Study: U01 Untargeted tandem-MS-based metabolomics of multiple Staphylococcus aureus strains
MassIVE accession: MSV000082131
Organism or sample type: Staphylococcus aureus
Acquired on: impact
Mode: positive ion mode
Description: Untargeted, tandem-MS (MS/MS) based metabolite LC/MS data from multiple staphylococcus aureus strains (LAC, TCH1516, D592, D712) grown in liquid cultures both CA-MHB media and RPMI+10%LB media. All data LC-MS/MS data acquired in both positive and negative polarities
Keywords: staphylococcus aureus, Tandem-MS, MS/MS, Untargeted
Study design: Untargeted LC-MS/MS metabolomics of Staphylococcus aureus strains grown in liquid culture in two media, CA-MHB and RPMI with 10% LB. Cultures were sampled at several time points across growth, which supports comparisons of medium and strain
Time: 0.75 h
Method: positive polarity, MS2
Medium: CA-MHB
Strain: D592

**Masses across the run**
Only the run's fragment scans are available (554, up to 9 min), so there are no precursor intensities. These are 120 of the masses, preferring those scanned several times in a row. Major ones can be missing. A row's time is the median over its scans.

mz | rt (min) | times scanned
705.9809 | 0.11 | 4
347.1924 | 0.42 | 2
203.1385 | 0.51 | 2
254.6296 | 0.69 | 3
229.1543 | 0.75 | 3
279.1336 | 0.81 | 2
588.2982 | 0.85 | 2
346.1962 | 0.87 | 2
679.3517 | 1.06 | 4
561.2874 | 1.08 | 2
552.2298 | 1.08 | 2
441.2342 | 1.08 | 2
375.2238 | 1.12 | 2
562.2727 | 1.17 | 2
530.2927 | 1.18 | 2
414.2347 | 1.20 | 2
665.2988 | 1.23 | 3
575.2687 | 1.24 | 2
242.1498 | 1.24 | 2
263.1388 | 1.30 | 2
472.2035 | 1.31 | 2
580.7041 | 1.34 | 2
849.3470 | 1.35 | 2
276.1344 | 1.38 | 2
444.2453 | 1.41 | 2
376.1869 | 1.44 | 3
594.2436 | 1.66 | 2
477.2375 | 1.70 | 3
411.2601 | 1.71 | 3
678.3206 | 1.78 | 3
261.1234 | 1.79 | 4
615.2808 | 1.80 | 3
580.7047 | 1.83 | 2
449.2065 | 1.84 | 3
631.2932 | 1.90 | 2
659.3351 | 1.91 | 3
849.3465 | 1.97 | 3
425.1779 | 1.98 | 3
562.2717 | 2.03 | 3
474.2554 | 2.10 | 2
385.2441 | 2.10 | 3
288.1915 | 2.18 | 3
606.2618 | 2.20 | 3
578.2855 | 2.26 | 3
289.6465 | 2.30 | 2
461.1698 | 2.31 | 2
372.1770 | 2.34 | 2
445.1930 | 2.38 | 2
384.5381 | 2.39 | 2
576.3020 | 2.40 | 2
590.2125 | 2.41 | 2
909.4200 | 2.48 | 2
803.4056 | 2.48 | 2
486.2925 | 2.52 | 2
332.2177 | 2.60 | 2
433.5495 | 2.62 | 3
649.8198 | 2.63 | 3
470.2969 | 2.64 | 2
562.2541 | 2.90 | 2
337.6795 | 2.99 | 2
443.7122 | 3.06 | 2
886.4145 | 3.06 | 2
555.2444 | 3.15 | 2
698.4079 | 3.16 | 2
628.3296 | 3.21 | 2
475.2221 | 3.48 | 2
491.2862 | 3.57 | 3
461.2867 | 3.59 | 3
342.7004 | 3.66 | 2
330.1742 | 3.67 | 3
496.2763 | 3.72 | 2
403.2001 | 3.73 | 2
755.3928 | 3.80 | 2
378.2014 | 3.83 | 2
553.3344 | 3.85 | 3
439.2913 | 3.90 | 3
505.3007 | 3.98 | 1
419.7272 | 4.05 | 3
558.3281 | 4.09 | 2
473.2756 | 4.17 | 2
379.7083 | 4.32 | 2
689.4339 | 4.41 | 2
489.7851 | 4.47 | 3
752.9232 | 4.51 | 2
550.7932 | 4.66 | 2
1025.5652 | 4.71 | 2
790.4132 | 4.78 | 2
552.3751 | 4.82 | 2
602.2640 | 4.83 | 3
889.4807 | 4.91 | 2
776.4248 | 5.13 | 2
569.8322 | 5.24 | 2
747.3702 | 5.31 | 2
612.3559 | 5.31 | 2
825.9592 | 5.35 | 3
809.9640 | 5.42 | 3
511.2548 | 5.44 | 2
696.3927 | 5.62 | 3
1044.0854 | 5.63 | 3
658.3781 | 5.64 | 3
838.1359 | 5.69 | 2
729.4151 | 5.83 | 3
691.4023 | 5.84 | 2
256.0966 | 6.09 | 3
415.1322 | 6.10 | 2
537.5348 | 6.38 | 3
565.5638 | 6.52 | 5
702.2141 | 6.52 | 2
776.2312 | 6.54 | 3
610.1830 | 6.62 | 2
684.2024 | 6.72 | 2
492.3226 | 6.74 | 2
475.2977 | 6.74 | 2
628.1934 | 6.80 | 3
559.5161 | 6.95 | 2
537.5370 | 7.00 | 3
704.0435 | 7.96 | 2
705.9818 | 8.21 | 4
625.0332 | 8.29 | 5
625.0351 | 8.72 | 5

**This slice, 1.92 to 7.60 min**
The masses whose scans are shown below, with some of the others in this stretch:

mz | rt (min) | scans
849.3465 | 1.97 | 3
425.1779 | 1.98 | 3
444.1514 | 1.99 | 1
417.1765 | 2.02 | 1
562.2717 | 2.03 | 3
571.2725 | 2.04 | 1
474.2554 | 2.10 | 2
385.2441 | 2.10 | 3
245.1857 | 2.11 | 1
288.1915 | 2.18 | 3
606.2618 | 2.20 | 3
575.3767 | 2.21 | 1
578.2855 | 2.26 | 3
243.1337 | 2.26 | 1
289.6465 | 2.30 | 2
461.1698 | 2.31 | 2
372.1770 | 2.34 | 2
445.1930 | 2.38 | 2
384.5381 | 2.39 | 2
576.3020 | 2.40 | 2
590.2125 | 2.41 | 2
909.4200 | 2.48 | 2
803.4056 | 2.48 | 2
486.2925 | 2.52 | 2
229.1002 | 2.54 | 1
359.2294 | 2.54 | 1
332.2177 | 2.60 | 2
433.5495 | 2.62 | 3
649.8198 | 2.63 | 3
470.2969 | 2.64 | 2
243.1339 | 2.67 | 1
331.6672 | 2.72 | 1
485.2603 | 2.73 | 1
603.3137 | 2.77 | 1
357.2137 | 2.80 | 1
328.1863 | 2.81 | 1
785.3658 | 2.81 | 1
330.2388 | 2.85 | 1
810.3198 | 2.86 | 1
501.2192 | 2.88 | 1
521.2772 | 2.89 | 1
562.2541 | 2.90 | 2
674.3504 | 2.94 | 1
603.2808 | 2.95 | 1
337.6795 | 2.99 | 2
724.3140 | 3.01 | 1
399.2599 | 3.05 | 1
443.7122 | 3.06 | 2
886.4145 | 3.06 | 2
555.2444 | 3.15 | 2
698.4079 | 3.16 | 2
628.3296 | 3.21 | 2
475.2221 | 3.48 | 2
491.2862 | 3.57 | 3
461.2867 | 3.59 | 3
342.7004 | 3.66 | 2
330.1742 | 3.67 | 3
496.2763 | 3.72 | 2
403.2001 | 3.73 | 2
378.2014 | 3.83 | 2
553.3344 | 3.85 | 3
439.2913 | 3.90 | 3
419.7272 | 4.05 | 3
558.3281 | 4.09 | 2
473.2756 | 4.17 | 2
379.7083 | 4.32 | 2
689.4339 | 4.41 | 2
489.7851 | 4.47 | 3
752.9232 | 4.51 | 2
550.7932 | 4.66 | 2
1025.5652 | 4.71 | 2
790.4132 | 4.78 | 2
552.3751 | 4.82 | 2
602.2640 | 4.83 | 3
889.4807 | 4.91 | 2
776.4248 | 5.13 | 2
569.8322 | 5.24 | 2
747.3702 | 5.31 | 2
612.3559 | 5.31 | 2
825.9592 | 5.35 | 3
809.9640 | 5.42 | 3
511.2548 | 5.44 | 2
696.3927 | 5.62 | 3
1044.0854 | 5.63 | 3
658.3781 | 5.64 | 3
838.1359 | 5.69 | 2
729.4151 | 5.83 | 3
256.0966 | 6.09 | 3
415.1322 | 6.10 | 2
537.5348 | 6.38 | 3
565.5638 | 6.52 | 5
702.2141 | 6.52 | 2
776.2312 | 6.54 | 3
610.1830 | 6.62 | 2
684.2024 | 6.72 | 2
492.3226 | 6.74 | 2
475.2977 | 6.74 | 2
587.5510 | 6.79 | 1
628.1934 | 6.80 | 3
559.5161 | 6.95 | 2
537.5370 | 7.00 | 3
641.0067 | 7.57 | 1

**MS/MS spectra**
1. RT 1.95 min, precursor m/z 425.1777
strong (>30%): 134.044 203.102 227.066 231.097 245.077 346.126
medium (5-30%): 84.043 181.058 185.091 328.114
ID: Formula: undetermined. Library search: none.

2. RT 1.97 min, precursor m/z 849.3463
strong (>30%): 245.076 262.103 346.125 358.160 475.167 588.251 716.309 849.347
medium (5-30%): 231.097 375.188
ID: Tentative composition C33H53N8O18+.

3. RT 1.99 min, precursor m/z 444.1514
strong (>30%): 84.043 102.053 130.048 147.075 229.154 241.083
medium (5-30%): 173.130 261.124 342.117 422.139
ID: Fragments with one fitting formula: 147.075 C5H11N2O3+, 102.053 C4H8NO2+. Formula: undetermined. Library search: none.

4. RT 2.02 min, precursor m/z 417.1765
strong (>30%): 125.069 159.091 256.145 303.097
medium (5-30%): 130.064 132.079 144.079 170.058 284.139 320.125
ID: Likely O=C(O)CC(NC(=O)C(Cc1c[nH]c2ccccc12)NC(=O)C1CCCN1)C(=O)O or a close isomer (C20H24N4O6, [M+H]+).
Peak assignments: 303.097 C15H15N2O5+; 284.139 C16H18N3O2+; 159.091 C10H11N2+; 144.079 C10H10N+; 132.079 C9H10N+; 130.064 C9H8N+; 125.069 C6H9N2O+

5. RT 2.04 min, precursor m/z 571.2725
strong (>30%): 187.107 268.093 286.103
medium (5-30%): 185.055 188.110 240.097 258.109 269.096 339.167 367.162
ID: Ion C24H39N6O10+, likely [M+H]+ of C24H38N6O10; structure open.
Peak assignments: 339.167 C15H23N4O5+; 286.103 C11H16N3O6+; 240.097 C10H14N3O4+; 187.107 C8H15N2O3+

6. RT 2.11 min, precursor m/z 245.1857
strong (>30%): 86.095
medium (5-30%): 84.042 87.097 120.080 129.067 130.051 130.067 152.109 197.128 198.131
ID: Ion C12H25N2O3+, likely [M+H]+ of C12H24N2O3; structure open.
Peak assignments: 197.128 C10H17N2O2+; 129.067 C5H9N2O2+; 120.080 C8H10N+; 86.095 C5H12N+

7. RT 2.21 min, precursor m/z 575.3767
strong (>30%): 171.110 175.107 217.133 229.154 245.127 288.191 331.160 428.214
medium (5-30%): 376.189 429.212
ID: Tentative composition C26H51N6O8+.
Peak assignments: 331.160 C13H23N4O6+; 288.191 C13H26N3O4+; 245.127 C14H17N2O2+; 229.154 C11H21N2O3+; 217.133 C13H17N2O+; 175.107 C7H15N2O3+

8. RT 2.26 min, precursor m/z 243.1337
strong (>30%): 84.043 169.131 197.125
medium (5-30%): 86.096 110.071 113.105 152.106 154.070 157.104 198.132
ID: Ion C11H19N2O4+, likely [M+H]+ of C11H18N2O4; structure open.

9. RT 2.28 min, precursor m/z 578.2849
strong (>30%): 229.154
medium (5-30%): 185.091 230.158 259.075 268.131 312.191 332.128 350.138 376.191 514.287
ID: Ion C24H44N5O9S+, likely [M+H]+ of C24H43N5O9S; structure open.
Peak assignments: 350.138 C13H24N3O6S+; 332.128 C13H22N3O5S+; 229.154 C11H21N2O3+; 185.091 C8H13N2O3+

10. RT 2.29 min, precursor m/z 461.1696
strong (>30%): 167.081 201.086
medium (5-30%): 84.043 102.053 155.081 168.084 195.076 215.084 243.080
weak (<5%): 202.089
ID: Tentative composition C18H29N4O8S+.
Peak assignments: 201.086 C8H13N2O4+; 195.076 C9H11N2O3+; 167.081 C8H11N2O2+; 155.081 C7H11N2O2+

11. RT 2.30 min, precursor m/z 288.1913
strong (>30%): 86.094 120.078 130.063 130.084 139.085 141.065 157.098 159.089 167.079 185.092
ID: Ion C13H26N3O4+, likely [M+H]+ of C13H25N3O4; structure open. A better scan would help confirm this.
Peak assignments: 185.092 C8H13N2O3+; 159.089 C10H11N2+; 141.065 C6H9N2O2+; 139.085 C7H11N2O+; 130.084 C6H12NO2+; 130.063 C9H8N+
Candidates for C13H25N3O4 [M+H]+, with the chance of each: Leu-Gly-Val, CC(C)CC(N)C(=O)NCC(=O)NC(C(=O)O)C(C)C, p=16%; Ile-Gly-Val, CCC(C)C(N)C(=O)NCC(=O)NC(C(=O)O)C(C)C, p=6%; Gly-Ile-Val, CCC(C)C(NC(=O)CN)C(=O)NC(C(=O)O)C(C)C, p=6%; Gly-Leu-Val, CC(C)CC(NC(=O)CN)C(=O)NC(C(=O)O)C(C)C, p=4%; other, p=68%

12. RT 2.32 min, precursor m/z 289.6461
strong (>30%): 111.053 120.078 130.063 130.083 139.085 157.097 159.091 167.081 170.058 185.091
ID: Formula: undetermined. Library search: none.

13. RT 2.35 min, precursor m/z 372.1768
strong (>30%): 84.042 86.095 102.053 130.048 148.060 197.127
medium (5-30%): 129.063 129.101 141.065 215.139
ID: Ion C16H26N3O7+, likely [M+H]+ of C16H25N3O7; structure open. Likely class: Polypeptides.
Peak assignments: 215.139 C10H19N2O3+; 197.127 C10H17N2O2+; 148.060 C5H10NO4+; 141.065 C6H9N2O2+; 130.048 C5H8NO3+; 129.101 C6H13N2O+; 102.053 C4H8NO2+; 86.095 C5H12N+
Candidates, with the chance of each: CC(C)CC(NC(=O)C1CCC(=O)N1)C(=O)NC(CCC(=O)O)C(=O)O as [M+H]+ (in silico), p=15%; Glu-Leu-Glu, CC(C)CC(NC(=O)C(N)CCC(=O)O)C(=O)NC(CCC(=O)O)C(=O)O as [M+H-H2O]+, p=10%; other, p=75%

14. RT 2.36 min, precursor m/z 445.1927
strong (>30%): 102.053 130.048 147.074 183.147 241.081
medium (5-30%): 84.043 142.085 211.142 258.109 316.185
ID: Fragments with one fitting formula: 147.074 C5H11N2O3+, 102.053 C4H8NO2+. Formula: undetermined. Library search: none.

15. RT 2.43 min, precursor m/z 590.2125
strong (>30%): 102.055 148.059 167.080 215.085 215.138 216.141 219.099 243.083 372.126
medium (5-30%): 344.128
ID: Ion C23H36N5O11S+, likely [M+H]+ of C23H35N5O11S; structure open. Likely class: Polypeptides. A better scan would help confirm this.
Peak assignments: 215.138 C10H19N2O3+; 167.080 C8H11N2O2+; 102.055 C4H8NO2+
Candidates for C23H35N5O11S [M+H]+, with the chance of each: CSCCC(NC(=O)C1CCC(=O)N1)C(=O)NC(CCC(=O)O)C(=O)NC(C)C(=O)NC(CCC(=O)O)C(=O)O (in silico), p=21%; other, p=79%

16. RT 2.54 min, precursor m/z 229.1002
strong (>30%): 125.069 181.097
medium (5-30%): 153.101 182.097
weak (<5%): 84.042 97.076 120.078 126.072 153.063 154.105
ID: [M+H]+ of C10H16N2O2S; a weak lead is cyclo(methionylpropyl), CSCCC1NC(=O)C2CCCN2C1=O or something close to it.
Peak assignments: 181.097 C9H13N2O2+ loss of CH4S; 153.101 C8H13N2O+ loss of C2H4OS; 125.069 C6H9N2O+

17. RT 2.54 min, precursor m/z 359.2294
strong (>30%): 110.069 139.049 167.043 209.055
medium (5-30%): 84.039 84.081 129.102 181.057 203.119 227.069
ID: Ion C16H31N4O5+, likely [M+H]+ of C16H30N4O5; structure open. A better scan would help confirm this.
Peak assignments: 167.043 C7H7N2O3+; 139.049 C6H7N2O2+; 129.102 C6H13N2O+; 110.069 C5H8N3+; 84.081 C5H10N+

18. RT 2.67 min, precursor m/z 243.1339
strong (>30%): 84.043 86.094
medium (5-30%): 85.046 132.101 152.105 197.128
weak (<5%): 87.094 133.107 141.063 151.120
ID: Ion formula C11H19N2O4+; adduct and structure open. A better scan would help confirm this.

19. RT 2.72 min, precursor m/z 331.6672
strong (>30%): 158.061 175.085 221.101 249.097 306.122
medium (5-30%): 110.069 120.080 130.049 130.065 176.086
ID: Fragments with one fitting formula: 130.065 C9H8N+. Often a marker: 130.065 (indole methylene); isomers are possible. Formula: undetermined. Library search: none.

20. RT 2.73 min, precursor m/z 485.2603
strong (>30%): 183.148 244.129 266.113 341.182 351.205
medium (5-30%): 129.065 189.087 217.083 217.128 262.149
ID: Ion formula C22H37N4O8+; adduct and structure open. A better scan would help confirm this.
Peak assignments: 266.113 C12H16N3O4+; 244.129 C10H18N3O4+; 217.128 C8H17N4O3+; 217.083 C8H13N2O5+; 189.087 C7H13N2O4+; 183.148 C10H19N2O+; 129.065 C5H9N2O2+

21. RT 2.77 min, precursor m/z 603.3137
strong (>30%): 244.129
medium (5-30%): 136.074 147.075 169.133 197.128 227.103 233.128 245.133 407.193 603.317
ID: Likely CC(C)C(N)C(=O)N1CCCC1C(=O)NC(Cc1ccc(O)cc1)C(=O)N1CCCC1C(=O)NC(CCC(N)=O)C(=O)O or a close isomer (C29H42N6O8, [M+H]+). Likely class: Polypeptides.
Peak assignments: 603.317 C29H43N6O8+ (precursor); 233.128 C13H17N2O2+; 197.128 C10H17N2O2+; 169.133 C9H17N2O+; 147.075 C5H11N2O3+; 136.074 C8H10NO+

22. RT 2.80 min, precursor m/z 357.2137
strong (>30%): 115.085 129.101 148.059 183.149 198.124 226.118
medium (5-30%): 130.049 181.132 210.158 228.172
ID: Ion C16H29N4O5+, likely [M+H]+ of C16H28N4O5; structure open.
Peak assignments: 226.118 C10H16N3O3+; 210.158 C11H20N3O+; 198.124 C9H16N3O2+; 183.149 C10H19N2O+; 181.132 C10H17N2O+; 148.059 C5H10NO4+; 130.049 C5H8NO3+; 129.101 C6H13N2O+; 115.085 C5H11N2O+
Candidates for C16H28N4O5 [M+H]+, with the chance of each: Pro-Gln-Ile, CCC(C)C(NC(=O)C(CCC(N)=O)NC(=O)C1CCCN1)C(=O)O, p=16%; other, p=84%

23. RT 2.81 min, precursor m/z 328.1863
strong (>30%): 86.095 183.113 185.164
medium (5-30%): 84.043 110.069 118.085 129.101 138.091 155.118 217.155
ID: Tentative composition C15H26N3O5+.
Peak assignments: 217.155 C10H21N2O3+; 185.164 C10H21N2O+; 183.113 C9H15N2O2+; 155.118 C8H15N2O+; 138.091 C8H12NO+; 129.101 C6H13N2O+; 118.085 C5H12NO2+; 86.095 C5H12N+; 84.043 C4H6NO+

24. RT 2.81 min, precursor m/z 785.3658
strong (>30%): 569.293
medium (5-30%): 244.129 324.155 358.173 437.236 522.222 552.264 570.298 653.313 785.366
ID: Tentative composition C33H53N8O14+.
Peak assignments: 785.366 C33H53N8O14+ (precursor); 653.313 C29H45N6O11+

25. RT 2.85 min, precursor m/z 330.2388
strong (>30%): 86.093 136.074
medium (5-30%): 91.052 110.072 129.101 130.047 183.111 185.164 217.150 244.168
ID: Ion C16H32N3O4+, likely [M+H]+ of C16H31N3O4; structure open. A better scan would help confirm this.
Peak assignments: 185.164 C10H21N2O+; 183.111 C9H15N2O2+; 136.074 C8H10NO+; 129.101 C6H13N2O+; 110.072 C5H8N3+
Candidates for C16H31N3O4 [M+H]+, with the chance of each: Ile-Val-Val, CCC(C)C(N)C(=O)NC(C(=O)NC(C(=O)O)C(C)C)C(C)C, p=18%; Leu-Val-Val, CC(C)CC(N)C(=O)NC(C(=O)NC(C(=O)O)C(C)C)C(C)C, p=16%; other, p=66%

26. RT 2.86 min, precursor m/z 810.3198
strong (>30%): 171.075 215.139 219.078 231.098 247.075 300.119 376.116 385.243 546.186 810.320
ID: Tentative composition C31H52N7O16S+.
Peak assignments: 810.320 C31H52N7O16S+ (precursor); 215.139 C10H19N2O3+; 171.075 C7H11N2O3+
Candidates for C31H51N7O16S [M+H]+, with the chance of each: CSCCC(NC(=O)C(N)CC(=O)O)C(=O)NC(CCC(=O)O)C(=O)NC(CO)C(=O)NC(C(=O)NC(CCC(=O)O)C(=O)NC(C(=O)O)C(C)C)C(C)O (in silico), p=12%; other, p=88%

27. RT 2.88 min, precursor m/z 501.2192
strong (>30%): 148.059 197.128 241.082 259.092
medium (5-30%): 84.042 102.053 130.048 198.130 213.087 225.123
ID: Ion C21H33N4O10+, likely [M+H]+ of C21H32N4O10; structure open.
Peak assignments: 259.092 C10H15N2O6+; 241.082 C10H13N2O5+; 225.123 C11H17N2O3+; 213.087 C9H13N2O4+; 197.128 C10H17N2O2+; 148.059 C5H10NO4+
Candidates for C21H32N4O10 [M+H]+, with the chance of each: CC(C)CC(NC(=O)C1CCC(=O)N1)C(=O)NC(CCC(=O)O)C(=O)NC(CCC(=O)O)C(=O)O (in silico), p=8%; CCC(C)C(NC(=O)C1CCC(=O)N1)C(=O)NC(CCC(=O)O)C(=O)NC(CCC(=O)O)C(=O)O (in silico), p=7%; other, p=85%

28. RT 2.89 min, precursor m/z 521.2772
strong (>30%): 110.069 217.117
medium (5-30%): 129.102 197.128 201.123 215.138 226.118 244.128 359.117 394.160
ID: Formula: undetermined. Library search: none.

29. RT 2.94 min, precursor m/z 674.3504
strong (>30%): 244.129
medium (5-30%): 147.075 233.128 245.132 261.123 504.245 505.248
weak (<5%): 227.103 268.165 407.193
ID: [M+H]+ of C32H47N7O9; a weak lead is CC(N)C(=O)NC(C(=O)N1CCCC1C(=O)NC(Cc1ccc(O)cc1)C(=O)N1CCCC1C(=O)NC(CCC(N)=O)C(=O)O)C(C)C or something close to it.
Peak assignments: 268.165 C13H22N3O3+; 261.123 C14H17N2O3+; 233.128 C13H17N2O2+; 147.075 C5H11N2O3+

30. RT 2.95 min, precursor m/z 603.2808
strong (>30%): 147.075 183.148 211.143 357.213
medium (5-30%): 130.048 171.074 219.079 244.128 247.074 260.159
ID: Ion C25H43N6O9S+, likely [M+H]+ of C25H42N6O9S; structure open. Likely class: Polypeptides. A better scan would help confirm this.
Peak assignments: 260.159 C11H22N3O4+; 244.128 C10H18N3O4+; 211.143 C11H19N2O2+; 183.148 C10H19N2O+; 147.075 C5H11N2O3+

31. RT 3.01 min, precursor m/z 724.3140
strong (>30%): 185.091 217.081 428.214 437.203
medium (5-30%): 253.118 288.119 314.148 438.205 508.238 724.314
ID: Ion C31H46N7O13+, likely [M+H]+ of C31H45N7O13; structure open. Likely class: Polypeptides.
Peak assignments: 724.314 C31H46N7O13+ (precursor); 314.148 C17H20N3O3+; 185.091 C8H13N2O3+
Candidates for C31H45N7O13 [M+H]+, with the chance of each: CC(NC(=O)C(CCC(=O)O)NC(=O)C(N)CO)C(=O)N1CCCC1C(=O)NC(CO)C(=O)NC(Cc1ccccc1)C(=O)NC(CO)C(=O)O (in silico), p=16%; CC(NC(=O)C(CO)NC(=O)C(N)CCC(=O)O)C(=O)N1CCCC1C(=O)NC(CO)C(=O)NC(Cc1ccccc1)C(=O)NC(CO)C(=O)O (in silico), p=4%; other, p=80%

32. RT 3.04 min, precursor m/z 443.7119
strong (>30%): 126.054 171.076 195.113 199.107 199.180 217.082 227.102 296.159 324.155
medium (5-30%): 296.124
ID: Formula: undetermined. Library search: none.

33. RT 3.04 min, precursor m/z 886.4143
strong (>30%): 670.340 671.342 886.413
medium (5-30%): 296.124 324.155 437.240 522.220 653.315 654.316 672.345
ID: Ion C37H60N9O16+, likely [M+H]+ of C37H59N9O16; structure open. A better scan would help confirm this.

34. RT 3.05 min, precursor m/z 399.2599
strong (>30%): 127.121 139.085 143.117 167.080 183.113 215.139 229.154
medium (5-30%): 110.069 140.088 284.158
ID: Ion C19H35N4O5+, likely [M+H]+ of C19H34N4O5; structure open. A better scan would help confirm this.
Peak assignments: 284.158 C13H22N3O4+; 229.154 C11H21N2O3+; 215.139 C10H19N2O3+; 183.113 C9H15N2O2+; 167.080 C8H11N2O2+; 143.117 C7H15N2O+; 139.085 C7H11N2O+; 127.121 C7H15N2+; 110.069 C5H8N3+

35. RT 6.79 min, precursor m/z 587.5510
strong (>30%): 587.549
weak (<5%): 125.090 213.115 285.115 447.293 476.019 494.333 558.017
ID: Tentative composition C36H72N2NaO2+. Another ion of the same compound would help confirm this.

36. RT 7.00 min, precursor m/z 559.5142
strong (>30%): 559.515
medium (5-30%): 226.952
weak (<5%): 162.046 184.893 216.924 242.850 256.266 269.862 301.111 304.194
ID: Ion formula C34H68N2NaO2+; adduct and structure open. Another ion of the same compound would help confirm this.

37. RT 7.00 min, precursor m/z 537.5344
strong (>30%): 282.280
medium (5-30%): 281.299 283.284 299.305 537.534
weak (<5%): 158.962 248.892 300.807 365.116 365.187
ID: [M+H]+ of C34H68N2O2; a weak lead is N-[2-(hexadecanoylamino)ethyl]hexadecanamide, CCCCCCCCCCCCCCCC(=O)NCCNC(=O)CCCCCCCCCCCCCCC or something close to it. A better scan would help confirm this.
Peak assignments: 537.534 C34H69N2O2+ (precursor); 299.305 C18H39N2O+; 282.280 C18H36NO+

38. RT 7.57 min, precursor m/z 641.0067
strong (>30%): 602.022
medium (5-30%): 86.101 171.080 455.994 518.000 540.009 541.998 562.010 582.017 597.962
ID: Formula: undetermined. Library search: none.

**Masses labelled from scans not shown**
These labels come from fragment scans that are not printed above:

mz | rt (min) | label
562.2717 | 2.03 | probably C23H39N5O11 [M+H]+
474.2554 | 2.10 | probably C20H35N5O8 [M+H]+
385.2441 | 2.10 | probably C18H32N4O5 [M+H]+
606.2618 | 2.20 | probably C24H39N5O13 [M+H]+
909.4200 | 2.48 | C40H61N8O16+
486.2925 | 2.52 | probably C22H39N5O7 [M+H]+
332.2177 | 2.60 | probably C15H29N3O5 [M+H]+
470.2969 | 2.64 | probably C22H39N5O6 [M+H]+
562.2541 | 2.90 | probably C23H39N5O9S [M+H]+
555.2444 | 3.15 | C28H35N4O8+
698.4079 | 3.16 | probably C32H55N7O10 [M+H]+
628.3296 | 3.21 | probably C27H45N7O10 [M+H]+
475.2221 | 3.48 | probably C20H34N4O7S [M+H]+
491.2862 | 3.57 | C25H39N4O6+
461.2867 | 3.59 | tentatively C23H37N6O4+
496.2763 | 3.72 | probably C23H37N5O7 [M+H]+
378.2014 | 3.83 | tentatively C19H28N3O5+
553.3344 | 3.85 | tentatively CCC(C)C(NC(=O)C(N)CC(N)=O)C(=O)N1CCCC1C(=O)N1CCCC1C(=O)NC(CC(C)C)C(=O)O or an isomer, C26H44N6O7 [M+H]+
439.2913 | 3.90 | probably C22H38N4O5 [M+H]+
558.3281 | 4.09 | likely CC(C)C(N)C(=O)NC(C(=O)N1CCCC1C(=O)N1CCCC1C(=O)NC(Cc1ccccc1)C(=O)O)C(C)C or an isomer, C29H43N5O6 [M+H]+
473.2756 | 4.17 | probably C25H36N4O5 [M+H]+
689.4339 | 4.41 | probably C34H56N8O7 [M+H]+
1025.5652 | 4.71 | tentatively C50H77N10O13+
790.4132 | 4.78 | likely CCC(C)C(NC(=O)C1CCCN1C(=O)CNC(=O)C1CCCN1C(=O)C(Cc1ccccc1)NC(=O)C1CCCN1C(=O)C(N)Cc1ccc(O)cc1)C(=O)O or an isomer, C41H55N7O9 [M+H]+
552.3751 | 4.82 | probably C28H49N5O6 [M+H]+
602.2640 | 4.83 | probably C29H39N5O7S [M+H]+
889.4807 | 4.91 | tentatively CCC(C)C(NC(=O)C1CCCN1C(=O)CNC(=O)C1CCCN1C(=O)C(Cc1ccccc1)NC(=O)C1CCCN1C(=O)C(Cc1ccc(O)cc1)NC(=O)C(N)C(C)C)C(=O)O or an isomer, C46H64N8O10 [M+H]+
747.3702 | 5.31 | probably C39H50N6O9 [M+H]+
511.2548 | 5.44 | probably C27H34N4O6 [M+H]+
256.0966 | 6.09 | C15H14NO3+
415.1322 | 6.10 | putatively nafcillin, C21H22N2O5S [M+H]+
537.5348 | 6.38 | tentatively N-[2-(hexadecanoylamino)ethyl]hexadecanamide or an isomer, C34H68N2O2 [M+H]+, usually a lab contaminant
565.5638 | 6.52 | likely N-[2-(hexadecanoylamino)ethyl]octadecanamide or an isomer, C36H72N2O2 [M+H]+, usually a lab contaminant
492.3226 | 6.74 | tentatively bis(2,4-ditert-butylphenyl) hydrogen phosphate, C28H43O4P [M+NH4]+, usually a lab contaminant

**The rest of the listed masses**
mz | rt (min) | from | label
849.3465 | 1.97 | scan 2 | tentatively C33H53N8O18+
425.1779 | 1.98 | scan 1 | unknown
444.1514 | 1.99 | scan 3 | unknown
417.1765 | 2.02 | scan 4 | likely O=C(O)CC(NC(=O)C(Cc1c[nH]c2ccccc12)NC(=O)C1CCCN1)C(=O)O or an isomer, C20H24N4O6 [M+H]+
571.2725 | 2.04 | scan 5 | probably C24H38N6O10 [M+H]+
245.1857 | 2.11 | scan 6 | probably C12H24N2O3 [M+H]+
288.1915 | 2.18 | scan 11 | probably C13H25N3O4 [M+H]+
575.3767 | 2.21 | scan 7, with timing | probably [2M+H]+ of the molecule that gives 288.1915 (C13H25N3O4)
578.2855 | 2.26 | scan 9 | probably C24H43N5O9S [M+H]+
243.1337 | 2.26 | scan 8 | probably C11H18N2O4 [M+H]+
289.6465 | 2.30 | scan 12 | unknown
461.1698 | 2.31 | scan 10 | tentatively C18H29N4O8S+
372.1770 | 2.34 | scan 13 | probably C16H25N3O7 [M+H]+
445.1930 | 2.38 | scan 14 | unknown
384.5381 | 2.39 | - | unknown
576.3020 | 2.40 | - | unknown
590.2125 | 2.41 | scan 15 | probably C23H35N5O11S [M+H]+
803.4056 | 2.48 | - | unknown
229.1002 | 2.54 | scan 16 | tentatively cyclo(methionylpropyl) or an isomer, C10H16N2O2S [M+H]+
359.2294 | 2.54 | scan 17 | probably C16H30N4O5 [M+H]+
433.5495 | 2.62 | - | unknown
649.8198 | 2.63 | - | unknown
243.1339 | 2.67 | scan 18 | probably C11H19N2O4+
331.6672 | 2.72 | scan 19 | unknown
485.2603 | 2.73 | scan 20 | probably C22H37N4O8+
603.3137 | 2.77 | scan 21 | likely CC(C)C(N)C(=O)N1CCCC1C(=O)NC(Cc1ccc(O)cc1)C(=O)N1CCCC1C(=O)NC(CCC(N)=O)C(=O)O or an isomer, C29H42N6O8 [M+H]+
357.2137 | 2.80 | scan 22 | probably C16H28N4O5 [M+H]+
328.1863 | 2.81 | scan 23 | tentatively C15H26N3O5+
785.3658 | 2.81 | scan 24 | tentatively C33H53N8O14+
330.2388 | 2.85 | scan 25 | probably C16H31N3O4 [M+H]+
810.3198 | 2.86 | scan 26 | tentatively C31H52N7O16S+
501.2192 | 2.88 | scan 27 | probably C21H32N4O10 [M+H]+
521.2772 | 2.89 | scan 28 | unknown
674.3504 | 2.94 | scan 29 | tentatively CC(N)C(=O)NC(C(=O)N1CCCC1C(=O)NC(Cc1ccc(O)cc1)C(=O)N1CCCC1C(=O)NC(CCC(N)=O)C(=O)O)C(C)C or an isomer, C32H47N7O9 [M+H]+
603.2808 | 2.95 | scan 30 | probably C25H42N6O9S [M+H]+
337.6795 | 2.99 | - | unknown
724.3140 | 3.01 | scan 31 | probably C31H45N7O13 [M+H]+
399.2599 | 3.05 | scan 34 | probably C19H34N4O5 [M+H]+
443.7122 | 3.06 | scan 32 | unknown
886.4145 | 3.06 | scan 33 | probably C37H59N9O16 [M+H]+
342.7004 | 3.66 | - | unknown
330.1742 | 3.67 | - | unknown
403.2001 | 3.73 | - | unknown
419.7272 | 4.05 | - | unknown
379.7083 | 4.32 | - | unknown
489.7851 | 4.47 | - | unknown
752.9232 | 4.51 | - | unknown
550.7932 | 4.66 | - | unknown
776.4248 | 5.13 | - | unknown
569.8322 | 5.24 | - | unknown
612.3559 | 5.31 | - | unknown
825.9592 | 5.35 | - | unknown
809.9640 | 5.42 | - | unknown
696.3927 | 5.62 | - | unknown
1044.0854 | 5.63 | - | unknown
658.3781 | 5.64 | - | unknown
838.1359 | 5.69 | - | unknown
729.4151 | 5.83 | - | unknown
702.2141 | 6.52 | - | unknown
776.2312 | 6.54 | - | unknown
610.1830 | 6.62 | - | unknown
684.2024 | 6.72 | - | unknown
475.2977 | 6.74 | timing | probably [M+H]+ of the molecule that gives 492.3226 (C28H43O4P), usually a lab contaminant
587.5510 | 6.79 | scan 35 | tentatively C36H72N2NaO2+
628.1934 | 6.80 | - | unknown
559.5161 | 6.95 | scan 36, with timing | probably [M+Na]+ of the molecule that gives 537.5370 (tentatively N-[2-(hexadecanoylamino)ethyl]hexadecanamide or an isomer), usually a lab contaminant
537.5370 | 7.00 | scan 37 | tentatively N-[2-(hexadecanoylamino)ethyl]hexadecanamide or an isomer, C34H68N2O2 [M+H]+, usually a lab contaminant
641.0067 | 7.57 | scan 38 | unknown

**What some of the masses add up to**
- At 2.18 min, 2 masses probably come from one molecule, C13H25N3O4: 288.1915 [M+H]+ and 575.3767 [2M+H]+.
- At 6.74 min, 2 masses probably come from one molecule, tentatively bis(2,4-ditert-butylphenyl) hydrogen phosphate (C28H43O4P), usually a lab contaminant: 492.3226 [M+NH4]+ and 475.2977 [M+H]+.
- At 7.00 min, 2 masses probably come from one molecule, tentatively N-[2-(hexadecanoylamino)ethyl]hexadecanamide or an isomer (C34H68N2O2), usually a lab contaminant: 537.5370 [M+H]+ and 559.5161 [M+Na]+.